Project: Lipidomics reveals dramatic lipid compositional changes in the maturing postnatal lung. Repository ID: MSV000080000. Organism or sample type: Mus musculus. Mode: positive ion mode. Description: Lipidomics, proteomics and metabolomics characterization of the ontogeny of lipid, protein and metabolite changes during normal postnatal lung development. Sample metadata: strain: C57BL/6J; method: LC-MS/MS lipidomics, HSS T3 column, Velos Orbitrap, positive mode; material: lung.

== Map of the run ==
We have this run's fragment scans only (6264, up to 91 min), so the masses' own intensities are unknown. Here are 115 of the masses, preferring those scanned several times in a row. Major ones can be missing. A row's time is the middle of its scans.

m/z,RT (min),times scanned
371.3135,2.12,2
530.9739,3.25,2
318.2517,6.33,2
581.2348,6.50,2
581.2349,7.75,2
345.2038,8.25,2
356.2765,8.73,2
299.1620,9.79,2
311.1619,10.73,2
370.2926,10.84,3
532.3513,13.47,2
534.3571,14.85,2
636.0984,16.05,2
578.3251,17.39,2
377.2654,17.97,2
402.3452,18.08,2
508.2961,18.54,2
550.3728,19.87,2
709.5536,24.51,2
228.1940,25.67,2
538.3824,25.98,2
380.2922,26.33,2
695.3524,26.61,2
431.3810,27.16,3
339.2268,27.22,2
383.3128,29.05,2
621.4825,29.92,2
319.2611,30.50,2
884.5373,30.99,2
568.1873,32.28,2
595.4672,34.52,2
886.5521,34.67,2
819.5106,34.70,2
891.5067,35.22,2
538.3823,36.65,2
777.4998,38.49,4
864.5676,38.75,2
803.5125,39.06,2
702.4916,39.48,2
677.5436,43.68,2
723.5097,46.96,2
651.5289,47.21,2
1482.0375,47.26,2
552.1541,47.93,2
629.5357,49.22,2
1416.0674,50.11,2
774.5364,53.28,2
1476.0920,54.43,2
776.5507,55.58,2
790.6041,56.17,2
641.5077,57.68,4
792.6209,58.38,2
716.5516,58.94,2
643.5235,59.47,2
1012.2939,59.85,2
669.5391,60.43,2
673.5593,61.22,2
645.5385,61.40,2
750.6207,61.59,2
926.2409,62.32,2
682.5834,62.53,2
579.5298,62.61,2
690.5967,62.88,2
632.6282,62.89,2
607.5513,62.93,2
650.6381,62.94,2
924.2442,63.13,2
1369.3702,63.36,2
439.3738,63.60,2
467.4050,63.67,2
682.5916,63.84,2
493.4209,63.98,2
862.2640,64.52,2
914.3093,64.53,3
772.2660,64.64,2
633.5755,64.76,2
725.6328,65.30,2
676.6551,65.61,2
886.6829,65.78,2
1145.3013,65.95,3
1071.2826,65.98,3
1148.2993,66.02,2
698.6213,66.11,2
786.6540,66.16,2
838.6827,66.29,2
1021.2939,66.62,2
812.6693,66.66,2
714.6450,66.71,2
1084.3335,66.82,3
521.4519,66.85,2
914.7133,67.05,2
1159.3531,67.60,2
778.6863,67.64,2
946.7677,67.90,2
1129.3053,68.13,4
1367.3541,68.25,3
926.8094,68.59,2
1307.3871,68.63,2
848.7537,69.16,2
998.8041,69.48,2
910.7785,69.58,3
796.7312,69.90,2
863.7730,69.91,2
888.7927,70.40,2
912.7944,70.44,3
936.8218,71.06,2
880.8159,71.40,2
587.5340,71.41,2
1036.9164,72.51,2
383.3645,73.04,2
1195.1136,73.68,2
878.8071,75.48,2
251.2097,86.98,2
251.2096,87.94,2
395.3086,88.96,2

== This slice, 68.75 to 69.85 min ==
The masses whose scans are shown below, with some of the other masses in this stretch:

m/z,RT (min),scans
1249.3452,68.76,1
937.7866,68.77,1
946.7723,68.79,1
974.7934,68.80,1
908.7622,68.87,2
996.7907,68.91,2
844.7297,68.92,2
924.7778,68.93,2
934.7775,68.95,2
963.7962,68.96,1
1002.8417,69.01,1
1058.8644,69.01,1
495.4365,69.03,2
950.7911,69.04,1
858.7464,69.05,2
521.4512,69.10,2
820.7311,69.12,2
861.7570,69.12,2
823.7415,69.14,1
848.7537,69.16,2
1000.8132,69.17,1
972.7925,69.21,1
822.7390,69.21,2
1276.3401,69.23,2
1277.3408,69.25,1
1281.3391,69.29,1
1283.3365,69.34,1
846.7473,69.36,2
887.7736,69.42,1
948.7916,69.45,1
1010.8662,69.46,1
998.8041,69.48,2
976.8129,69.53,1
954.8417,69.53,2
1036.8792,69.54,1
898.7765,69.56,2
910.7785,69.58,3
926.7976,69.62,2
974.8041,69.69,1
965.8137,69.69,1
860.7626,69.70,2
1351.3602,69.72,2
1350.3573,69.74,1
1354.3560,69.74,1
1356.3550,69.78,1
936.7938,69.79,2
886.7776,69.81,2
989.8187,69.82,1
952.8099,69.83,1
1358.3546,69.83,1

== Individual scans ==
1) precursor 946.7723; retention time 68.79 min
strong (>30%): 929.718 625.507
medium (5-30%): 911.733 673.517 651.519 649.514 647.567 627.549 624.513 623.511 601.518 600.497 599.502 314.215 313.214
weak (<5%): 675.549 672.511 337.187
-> The ion is best explained as C61H104NO6+.
Peak assignments: 313.214: C21H29O2+ | 600.497: C38H66NO4+ | 623.511: C37H69NO6+• | 627.549: C38H75O6+ | 649.514: C43H69O4+ | 651.519: C42H69NO4+• | 673.517: C45H69O4+

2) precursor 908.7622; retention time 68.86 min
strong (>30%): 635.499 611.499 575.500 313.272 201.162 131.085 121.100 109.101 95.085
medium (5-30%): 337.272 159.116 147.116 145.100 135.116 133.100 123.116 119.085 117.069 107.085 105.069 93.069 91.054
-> [M+NH4]+ of TG 55:7, C58H98O6 (rule-based lipid annotation). Sum composition; the individual chains are not resolved.
Peak assignments: 91.054: C7H7+ | 93.069: C7H9+ | 95.085: C7H11+ | 105.069: C8H9+ | 107.085: C8H11+ | 109.101: C8H13+ | 117.069: C9H9+ | 119.085: C9H11+ | 121.100: C9H13+ | 123.116: C9H15+ | 131.085: C10H11+ | 133.100: C10H13+ | 135.116: C10H15+ | 145.100: C11H13+ | 147.116: C11H15+ | 159.116: C12H15+ | 201.162: C15H21+ | 313.272: C19H37O3+ | 337.272: C21H37O3+ | 575.500: C37H67O4+ | 611.499: C40H67O4+ | 635.499: C42H67O4+

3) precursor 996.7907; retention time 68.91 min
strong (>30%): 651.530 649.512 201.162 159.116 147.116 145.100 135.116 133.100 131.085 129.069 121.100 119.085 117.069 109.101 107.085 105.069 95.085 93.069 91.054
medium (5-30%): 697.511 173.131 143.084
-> Lipid: TG 62:12 (C65H102O6, [M+NH4]+). Sum composition; the individual chains are not resolved.
Peak assignments: 91.054: C7H7+ | 93.069: C7H9+ | 95.085: C7H11+ | 105.069: C8H9+ | 107.085: C8H11+ | 109.101: C8H13+ | 117.069: C9H9+ | 119.085: C9H11+ | 121.100: C9H13+ | 129.069: C10H9+ | 131.085: C10H11+ | 133.100: C10H13+ | 135.116: C10H15+ | 143.084: C11H11+ | 145.100: C11H13+ | 147.116: C11H15+ | 159.116: C12H15+ | 173.131: C13H17+ | 201.162: C15H21+ | 651.530: C43H71O4+

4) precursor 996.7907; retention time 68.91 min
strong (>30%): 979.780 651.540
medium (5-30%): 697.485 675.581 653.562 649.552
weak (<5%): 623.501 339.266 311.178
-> The ion is C65H106NO6+. Confidence 0.99. Class: Glycerolipids.
Peak assignments: 339.266: C24H35O+ | 649.552: C44H73O3+ | 651.540: C39H73NO6+• | 653.562: C47H73O+ | 675.581: C50H75+

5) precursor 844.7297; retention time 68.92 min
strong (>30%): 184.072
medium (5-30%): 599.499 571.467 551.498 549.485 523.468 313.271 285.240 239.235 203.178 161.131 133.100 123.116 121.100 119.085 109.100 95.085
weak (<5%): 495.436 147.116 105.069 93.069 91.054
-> [M+NH4]+ of TG 50:4, C53H94O6 (rule-based lipid annotation). Only the total of carbons and double bonds is known.
Peak assignments: 91.054: C7H7+ | 93.069: C7H9+ | 95.085: C7H11+ | 105.069: C8H9+ | 109.100: C8H13+ | 119.085: C9H11+ | 121.100: C9H13+ | 123.116: C9H15+ | 133.100: C10H13+ | 147.116: C11H15+ | 161.131: C12H17+ | 203.178: C15H23+ | 239.235: C16H31O+ | 285.240: C17H33O3+ | 313.271: C19H37O3+ | 495.436: C31H59O4+ | 523.468: C33H63O4+ | 549.485: C35H65O4+ | 551.498: C35H67O4+ | 571.467: C37H63O4+ | 599.499: C39H67O4+

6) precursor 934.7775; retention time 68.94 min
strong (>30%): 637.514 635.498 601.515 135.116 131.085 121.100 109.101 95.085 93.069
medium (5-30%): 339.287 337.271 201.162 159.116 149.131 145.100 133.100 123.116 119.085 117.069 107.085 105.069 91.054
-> [M+NH4]+ of TG 57:8, C60H100O6 (rule-based lipid annotation). Only the total of carbons and double bonds is known.
Peak assignments: 91.054: C7H7+ | 93.069: C7H9+ | 95.085: C7H11+ | 105.069: C8H9+ | 107.085: C8H11+ | 109.101: C8H13+ | 117.069: C9H9+ | 119.085: C9H11+ | 121.100: C9H13+ | 123.116: C9H15+ | 131.085: C10H11+ | 133.100: C10H13+ | 135.116: C10H15+ | 145.100: C11H13+ | 149.131: C11H17+ | 159.116: C12H15+ | 201.162: C15H21+ | 337.271: C21H37O3+ | 339.287: C21H39O3+ | 601.515: C39H69O4+ | 635.498: C42H67O4+ | 637.514: C42H69O4+

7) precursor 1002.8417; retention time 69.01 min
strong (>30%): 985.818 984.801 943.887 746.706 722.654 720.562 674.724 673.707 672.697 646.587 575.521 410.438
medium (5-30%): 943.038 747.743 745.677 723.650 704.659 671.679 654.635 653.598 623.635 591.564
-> Tentative composition C65H112NO6+. Confidence 0.80. Class: Glycerolipids.
Peak assignments: 575.521: C34H71O6+ | 623.635: C44H81N+• | 646.587: C45H76NO+ | 653.598: C48H77+ | 654.635: C41H84NO4+ | 672.697: C46H90NO+ | 720.562: C47H76O5+• | 722.654: C52H84N+ | 723.650: C48H85NO3+• | 985.818: C65H109O6+ loss of NH3

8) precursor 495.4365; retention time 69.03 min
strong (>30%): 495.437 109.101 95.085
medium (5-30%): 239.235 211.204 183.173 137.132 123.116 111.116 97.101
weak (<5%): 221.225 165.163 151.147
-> The ion is C31H59O4+. Confidence 0.98. Class: Glycerolipids.
Peak assignments: 95.085: C7H11+ | 97.101: C7H13+ | 109.101: C8H13+ | 111.116: C8H15+ | 123.116: C9H15+ | 137.132: C10H17+ | 165.163: C12H21+ | 183.173: C12H23O+ | 211.204: C14H27O+ | 239.235: C16H31O+ | 495.437: precursor

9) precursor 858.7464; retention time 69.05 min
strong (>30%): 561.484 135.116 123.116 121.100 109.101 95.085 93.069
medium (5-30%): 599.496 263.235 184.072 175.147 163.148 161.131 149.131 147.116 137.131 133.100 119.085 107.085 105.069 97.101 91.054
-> Level 3: TG 51:4 | C54H96O6 | [M+NH4]+. Sum composition; the individual chains are not resolved.
Peak assignments: 91.054: C7H7+ | 93.069: C7H9+ | 95.085: C7H11+ | 97.101: C7H13+ | 105.069: C8H9+ | 107.085: C8H11+ | 109.101: C8H13+ | 119.085: C9H11+ | 121.100: C9H13+ | 123.116: C9H15+ | 133.100: C10H13+ | 135.116: C10H15+ | 137.131: C10H17+ | 147.116: C11H15+ | 149.131: C11H17+ | 161.131: C12H17+ | 163.148: C12H19+ | 175.147: C13H19+ | 263.235: C18H31O+ | 561.484: C36H65O4+

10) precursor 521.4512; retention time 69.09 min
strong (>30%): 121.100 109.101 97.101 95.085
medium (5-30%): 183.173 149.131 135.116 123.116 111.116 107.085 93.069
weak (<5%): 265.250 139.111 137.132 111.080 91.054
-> The ion is C33H61O4+. Confidence 1.00.
Peak assignments: 93.069: C7H9+ | 95.085: C7H11+ | 97.101: C7H13+ | 107.085: C8H11+ | 109.101: C8H13+ | 111.080: C7H11O+ | 111.116: C8H15+ | 121.100: C9H13+ | 123.116: C9H15+ | 135.116: C10H15+ | 149.131: C11H17+ | 183.173: C12H23O+

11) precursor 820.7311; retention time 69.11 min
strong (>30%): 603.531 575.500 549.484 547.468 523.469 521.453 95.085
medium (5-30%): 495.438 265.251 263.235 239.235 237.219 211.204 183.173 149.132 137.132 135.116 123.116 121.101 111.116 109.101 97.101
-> [M+NH4]+ of TG 48:2, C51H94O6 (rule-based lipid annotation).
Peak assignments: 95.085: C7H11+ | 97.101: C7H13+ | 109.101: C8H13+ | 111.116: C8H15+ | 121.101: C9H13+ | 123.116: C9H15+ | 135.116: C10H15+ | 137.132: C10H17+ | 149.132: C11H17+ | 183.173: C12H23O+ | 211.204: C14H27O+ | 237.219: C16H29O+ | 239.235: C16H31O+ | 263.235: C18H31O+ | 265.251: C18H33O+ | 495.438: C31H59O4+ | 521.453: C33H61O4+ | 523.469: C33H63O4+ | 547.468: C35H63O4+ | 549.484: C35H65O4+ | 575.500: C37H67O4+ | 603.531: C39H71O4+

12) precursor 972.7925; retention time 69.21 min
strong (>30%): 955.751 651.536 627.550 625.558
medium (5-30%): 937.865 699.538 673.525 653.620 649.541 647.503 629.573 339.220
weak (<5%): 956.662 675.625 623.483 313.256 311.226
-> The ion is C63H106NO6+. Confidence 0.93. Class: Glycerolipids.
Peak assignments: 627.550: C38H75O6+ | 649.541: C43H71NO3+• | 651.536: C46H69NO+• | 653.620: C45H81O2+ | 673.525: C41H71NO6+• | 675.625: C44H83O4+ | 699.538: C43H73NO6+•

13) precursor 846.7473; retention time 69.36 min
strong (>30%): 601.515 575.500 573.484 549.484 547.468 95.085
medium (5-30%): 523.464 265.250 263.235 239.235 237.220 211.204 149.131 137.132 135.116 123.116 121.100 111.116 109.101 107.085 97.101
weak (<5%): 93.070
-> triacylglycerol; TG 50:3; C53H96O6; [M+NH4]+. Sum composition; the individual chains are not resolved.
Peak assignments: 93.070: C7H9+ | 95.085: C7H11+ | 97.101: C7H13+ | 107.085: C8H11+ | 109.101: C8H13+ | 111.116: C8H15+ | 121.100: C9H13+ | 123.116: C9H15+ | 135.116: C10H15+ | 137.132: C10H17+ | 149.131: C11H17+ | 211.204: C14H27O+ | 237.220: C16H29O+ | 239.235: C16H31O+ | 263.235: C18H31O+ | 265.250: C18H33O+ | 547.468: C35H63O4+ | 549.484: C35H65O4+ | 573.484: C37H65O4+ | 575.500: C37H67O4+ | 601.515: C39H69O4+

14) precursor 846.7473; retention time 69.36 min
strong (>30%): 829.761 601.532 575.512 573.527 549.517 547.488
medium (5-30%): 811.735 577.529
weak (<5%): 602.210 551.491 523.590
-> Tentative composition C53H100NO6+.

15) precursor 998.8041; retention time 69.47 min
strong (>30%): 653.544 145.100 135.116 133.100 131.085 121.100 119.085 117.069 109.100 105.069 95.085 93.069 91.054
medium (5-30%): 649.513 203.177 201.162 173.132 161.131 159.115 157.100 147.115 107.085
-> Tentative composition C65H108NO6+.
Peak assignments: 91.054: C7H7+ | 93.069: C7H9+ | 95.085: C7H11+ | 105.069: C8H9+ | 107.085: C8H11+ | 109.100: C8H13+ | 117.069: C9H9+ | 119.085: C9H11+ | 121.100: C9H13+ | 131.085: C10H11+ | 133.100: C10H13+ | 135.116: C10H15+ | 145.100: C11H13+ | 147.115: C11H15+ | 157.100: C12H13+ | 159.115: C12H15+ | 161.131: C12H17+ | 173.132: C13H17+ | 201.162: C15H21+ | 203.177: C15H23+ | 649.513: C43H69O4+ | 653.544: C43H73O4+

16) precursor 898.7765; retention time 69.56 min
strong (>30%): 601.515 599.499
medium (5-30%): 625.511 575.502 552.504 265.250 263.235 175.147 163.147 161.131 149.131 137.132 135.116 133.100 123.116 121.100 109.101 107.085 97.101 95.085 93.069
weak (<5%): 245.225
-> [M+NH4]+ of TG 54:5, C57H100O6 (rule-based lipid annotation).
Peak assignments: 93.069: C7H9+ | 95.085: C7H11+ | 97.101: C7H13+ | 107.085: C8H11+ | 109.101: C8H13+ | 121.100: C9H13+ | 123.116: C9H15+ | 133.100: C10H13+ | 135.116: C10H15+ | 137.132: C10H17+ | 149.131: C11H17+ | 161.131: C12H17+ | 163.147: C12H19+ | 175.147: C13H19+ | 245.225: C18H29+ | 263.235: C18H31O+ | 265.250: C18H33O+ | 575.502: C37H67O4+ | 599.499: C39H67O4+ | 601.515: C39H69O4+

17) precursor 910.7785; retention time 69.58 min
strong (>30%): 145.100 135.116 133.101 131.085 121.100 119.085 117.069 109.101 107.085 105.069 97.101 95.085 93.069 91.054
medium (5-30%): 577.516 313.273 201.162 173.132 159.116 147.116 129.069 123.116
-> [M+NH4]+ of TG 55:6, C58H100O6 (rule-based lipid annotation). Sum composition; the individual chains are not resolved.
Peak assignments: 91.054: C7H7+ | 93.069: C7H9+ | 95.085: C7H11+ | 97.101: C7H13+ | 105.069: C8H9+ | 107.085: C8H11+ | 109.101: C8H13+ | 117.069: C9H9+ | 119.085: C9H11+ | 121.100: C9H13+ | 123.116: C9H15+ | 129.069: C10H9+ | 131.085: C10H11+ | 133.101: C10H13+ | 135.116: C10H15+ | 145.100: C11H13+ | 147.116: C11H15+ | 159.116: C12H15+ | 173.132: C13H17+ | 201.162: C15H21+ | 313.273: C19H37O3+ | 577.516: C37H69O4+

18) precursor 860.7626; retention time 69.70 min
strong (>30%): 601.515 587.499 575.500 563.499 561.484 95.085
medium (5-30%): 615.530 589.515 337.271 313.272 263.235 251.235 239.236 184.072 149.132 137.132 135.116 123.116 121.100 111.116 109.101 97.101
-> Lipid: TG 51:3 (C54H98O6, [M+NH4]+).
Peak assignments: 95.085: C7H11+ | 97.101: C7H13+ | 109.101: C8H13+ | 111.116: C8H15+ | 121.100: C9H13+ | 123.116: C9H15+ | 135.116: C10H15+ | 137.132: C10H17+ | 149.132: C11H17+ | 239.236: C16H31O+ | 251.235: C17H31O+ | 263.235: C18H31O+ | 313.272: C19H37O3+ | 337.271: C21H37O3+ | 561.484: C36H65O4+ | 563.499: C36H67O4+ | 575.500: C37H67O4+ | 587.499: C38H67O4+ | 589.515: C38H69O4+ | 601.515: C39H69O4+ | 615.530: C40H71O4+

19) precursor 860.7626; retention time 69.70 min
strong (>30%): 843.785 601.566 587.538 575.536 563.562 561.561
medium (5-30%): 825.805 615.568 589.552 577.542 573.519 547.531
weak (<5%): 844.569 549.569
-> Tentative composition C54H102NO6+. Confidence 0.84.
Peak assignments: 573.519: C38H69O3+ | 575.536: C38H71O3+ | 587.538: C39H71O3+ | 589.552: C39H73O3+ | 615.568: C41H75O3+

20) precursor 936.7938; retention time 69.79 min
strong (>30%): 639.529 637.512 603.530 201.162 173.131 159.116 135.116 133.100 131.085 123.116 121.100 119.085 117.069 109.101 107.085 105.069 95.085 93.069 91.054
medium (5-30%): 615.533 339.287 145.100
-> The ion is C60H106NO6+. Confidence 1.00. Class: Glycerolipids.
Peak assignments: 91.054: C7H7+ | 93.069: C7H9+ | 95.085: C7H11+ | 105.069: C8H9+ | 107.085: C8H11+ | 109.101: C8H13+ | 117.069: C9H9+ | 119.085: C9H11+ | 121.100: C9H13+ | 123.116: C9H15+ | 131.085: C10H11+ | 133.100: C10H13+ | 135.116: C10H15+ | 145.100: C11H13+ | 159.116: C12H15+ | 173.131: C13H17+ | 201.162: C15H21+ | 339.287: C21H39O3+ | 603.530: C39H71O4+ | 639.529: C42H71O4+

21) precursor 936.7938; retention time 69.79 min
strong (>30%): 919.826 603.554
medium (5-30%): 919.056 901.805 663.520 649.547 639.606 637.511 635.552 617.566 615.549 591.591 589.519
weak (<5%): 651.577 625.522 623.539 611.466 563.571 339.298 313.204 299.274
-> Tentative composition C60H106NO6+.

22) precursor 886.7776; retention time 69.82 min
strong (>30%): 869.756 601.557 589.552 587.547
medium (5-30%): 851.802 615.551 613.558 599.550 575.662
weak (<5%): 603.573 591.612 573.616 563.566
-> The ion is C56H104NO6+. Confidence 0.95. Class: Glycerolipids.
Peak assignments: 589.552: C39H73O3+ | 615.551: C37H75O6+ | 869.756: C56H101O6+ loss of NH3

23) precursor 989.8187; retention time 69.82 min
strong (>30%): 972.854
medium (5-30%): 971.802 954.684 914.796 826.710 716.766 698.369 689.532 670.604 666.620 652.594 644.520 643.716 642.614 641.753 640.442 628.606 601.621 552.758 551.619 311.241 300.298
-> Tentative composition C63H109N2O6+. Another ion of the same compound would help confirm this.

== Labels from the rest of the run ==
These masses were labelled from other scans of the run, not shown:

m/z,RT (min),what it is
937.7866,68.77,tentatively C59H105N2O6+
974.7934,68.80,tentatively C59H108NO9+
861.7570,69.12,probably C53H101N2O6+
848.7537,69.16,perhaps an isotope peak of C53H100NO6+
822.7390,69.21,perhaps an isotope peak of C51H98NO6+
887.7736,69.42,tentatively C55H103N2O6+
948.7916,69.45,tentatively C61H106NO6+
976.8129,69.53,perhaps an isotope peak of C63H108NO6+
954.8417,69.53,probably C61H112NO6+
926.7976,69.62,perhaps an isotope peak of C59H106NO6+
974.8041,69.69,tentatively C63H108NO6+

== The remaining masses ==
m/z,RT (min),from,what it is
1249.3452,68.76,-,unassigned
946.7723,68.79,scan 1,C61H104NO6+
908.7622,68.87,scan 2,"TG 55:7, C58H98O6 [M+NH4]+"
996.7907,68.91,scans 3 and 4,"TG 62:12, C65H102O6 [M+NH4]+"
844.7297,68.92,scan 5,"TG 50:4, C53H94O6 [M+NH4]+"
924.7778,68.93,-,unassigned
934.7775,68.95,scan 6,"TG 57:8, C60H100O6 [M+NH4]+"
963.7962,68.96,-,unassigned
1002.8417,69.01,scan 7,tentatively C65H112NO6+
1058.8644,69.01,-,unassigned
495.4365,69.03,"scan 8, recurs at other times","C31H59O4+ (perhaps background, or a peak's tail)"
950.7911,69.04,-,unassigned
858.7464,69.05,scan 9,"TG 51:4, C54H96O6 [M+NH4]+"
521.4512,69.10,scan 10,C33H61O4+
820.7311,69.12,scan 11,"TG 48:2, C51H94O6 [M+NH4]+"
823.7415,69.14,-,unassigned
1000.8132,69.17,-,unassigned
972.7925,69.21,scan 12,C63H106NO6+
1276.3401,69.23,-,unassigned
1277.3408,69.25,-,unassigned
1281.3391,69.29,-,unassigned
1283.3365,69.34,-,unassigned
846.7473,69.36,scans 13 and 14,"TG 50:3, C53H96O6 [M+NH4]+"
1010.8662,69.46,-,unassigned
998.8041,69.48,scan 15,tentatively C65H108NO6+
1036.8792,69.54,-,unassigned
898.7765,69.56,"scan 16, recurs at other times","TG 54:5, C57H100O6 [M+NH4]+ (perhaps background, or a peak's tail)"
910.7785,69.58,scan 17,"TG 55:6, C58H100O6 [M+NH4]+"
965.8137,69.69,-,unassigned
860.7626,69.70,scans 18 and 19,"TG 51:3, C54H98O6 [M+NH4]+"
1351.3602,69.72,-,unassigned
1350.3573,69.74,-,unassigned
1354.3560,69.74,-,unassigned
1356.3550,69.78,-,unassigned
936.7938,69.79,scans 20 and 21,C60H106NO6+
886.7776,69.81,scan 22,C56H104NO6+
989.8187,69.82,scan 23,tentatively C63H109N2O6+
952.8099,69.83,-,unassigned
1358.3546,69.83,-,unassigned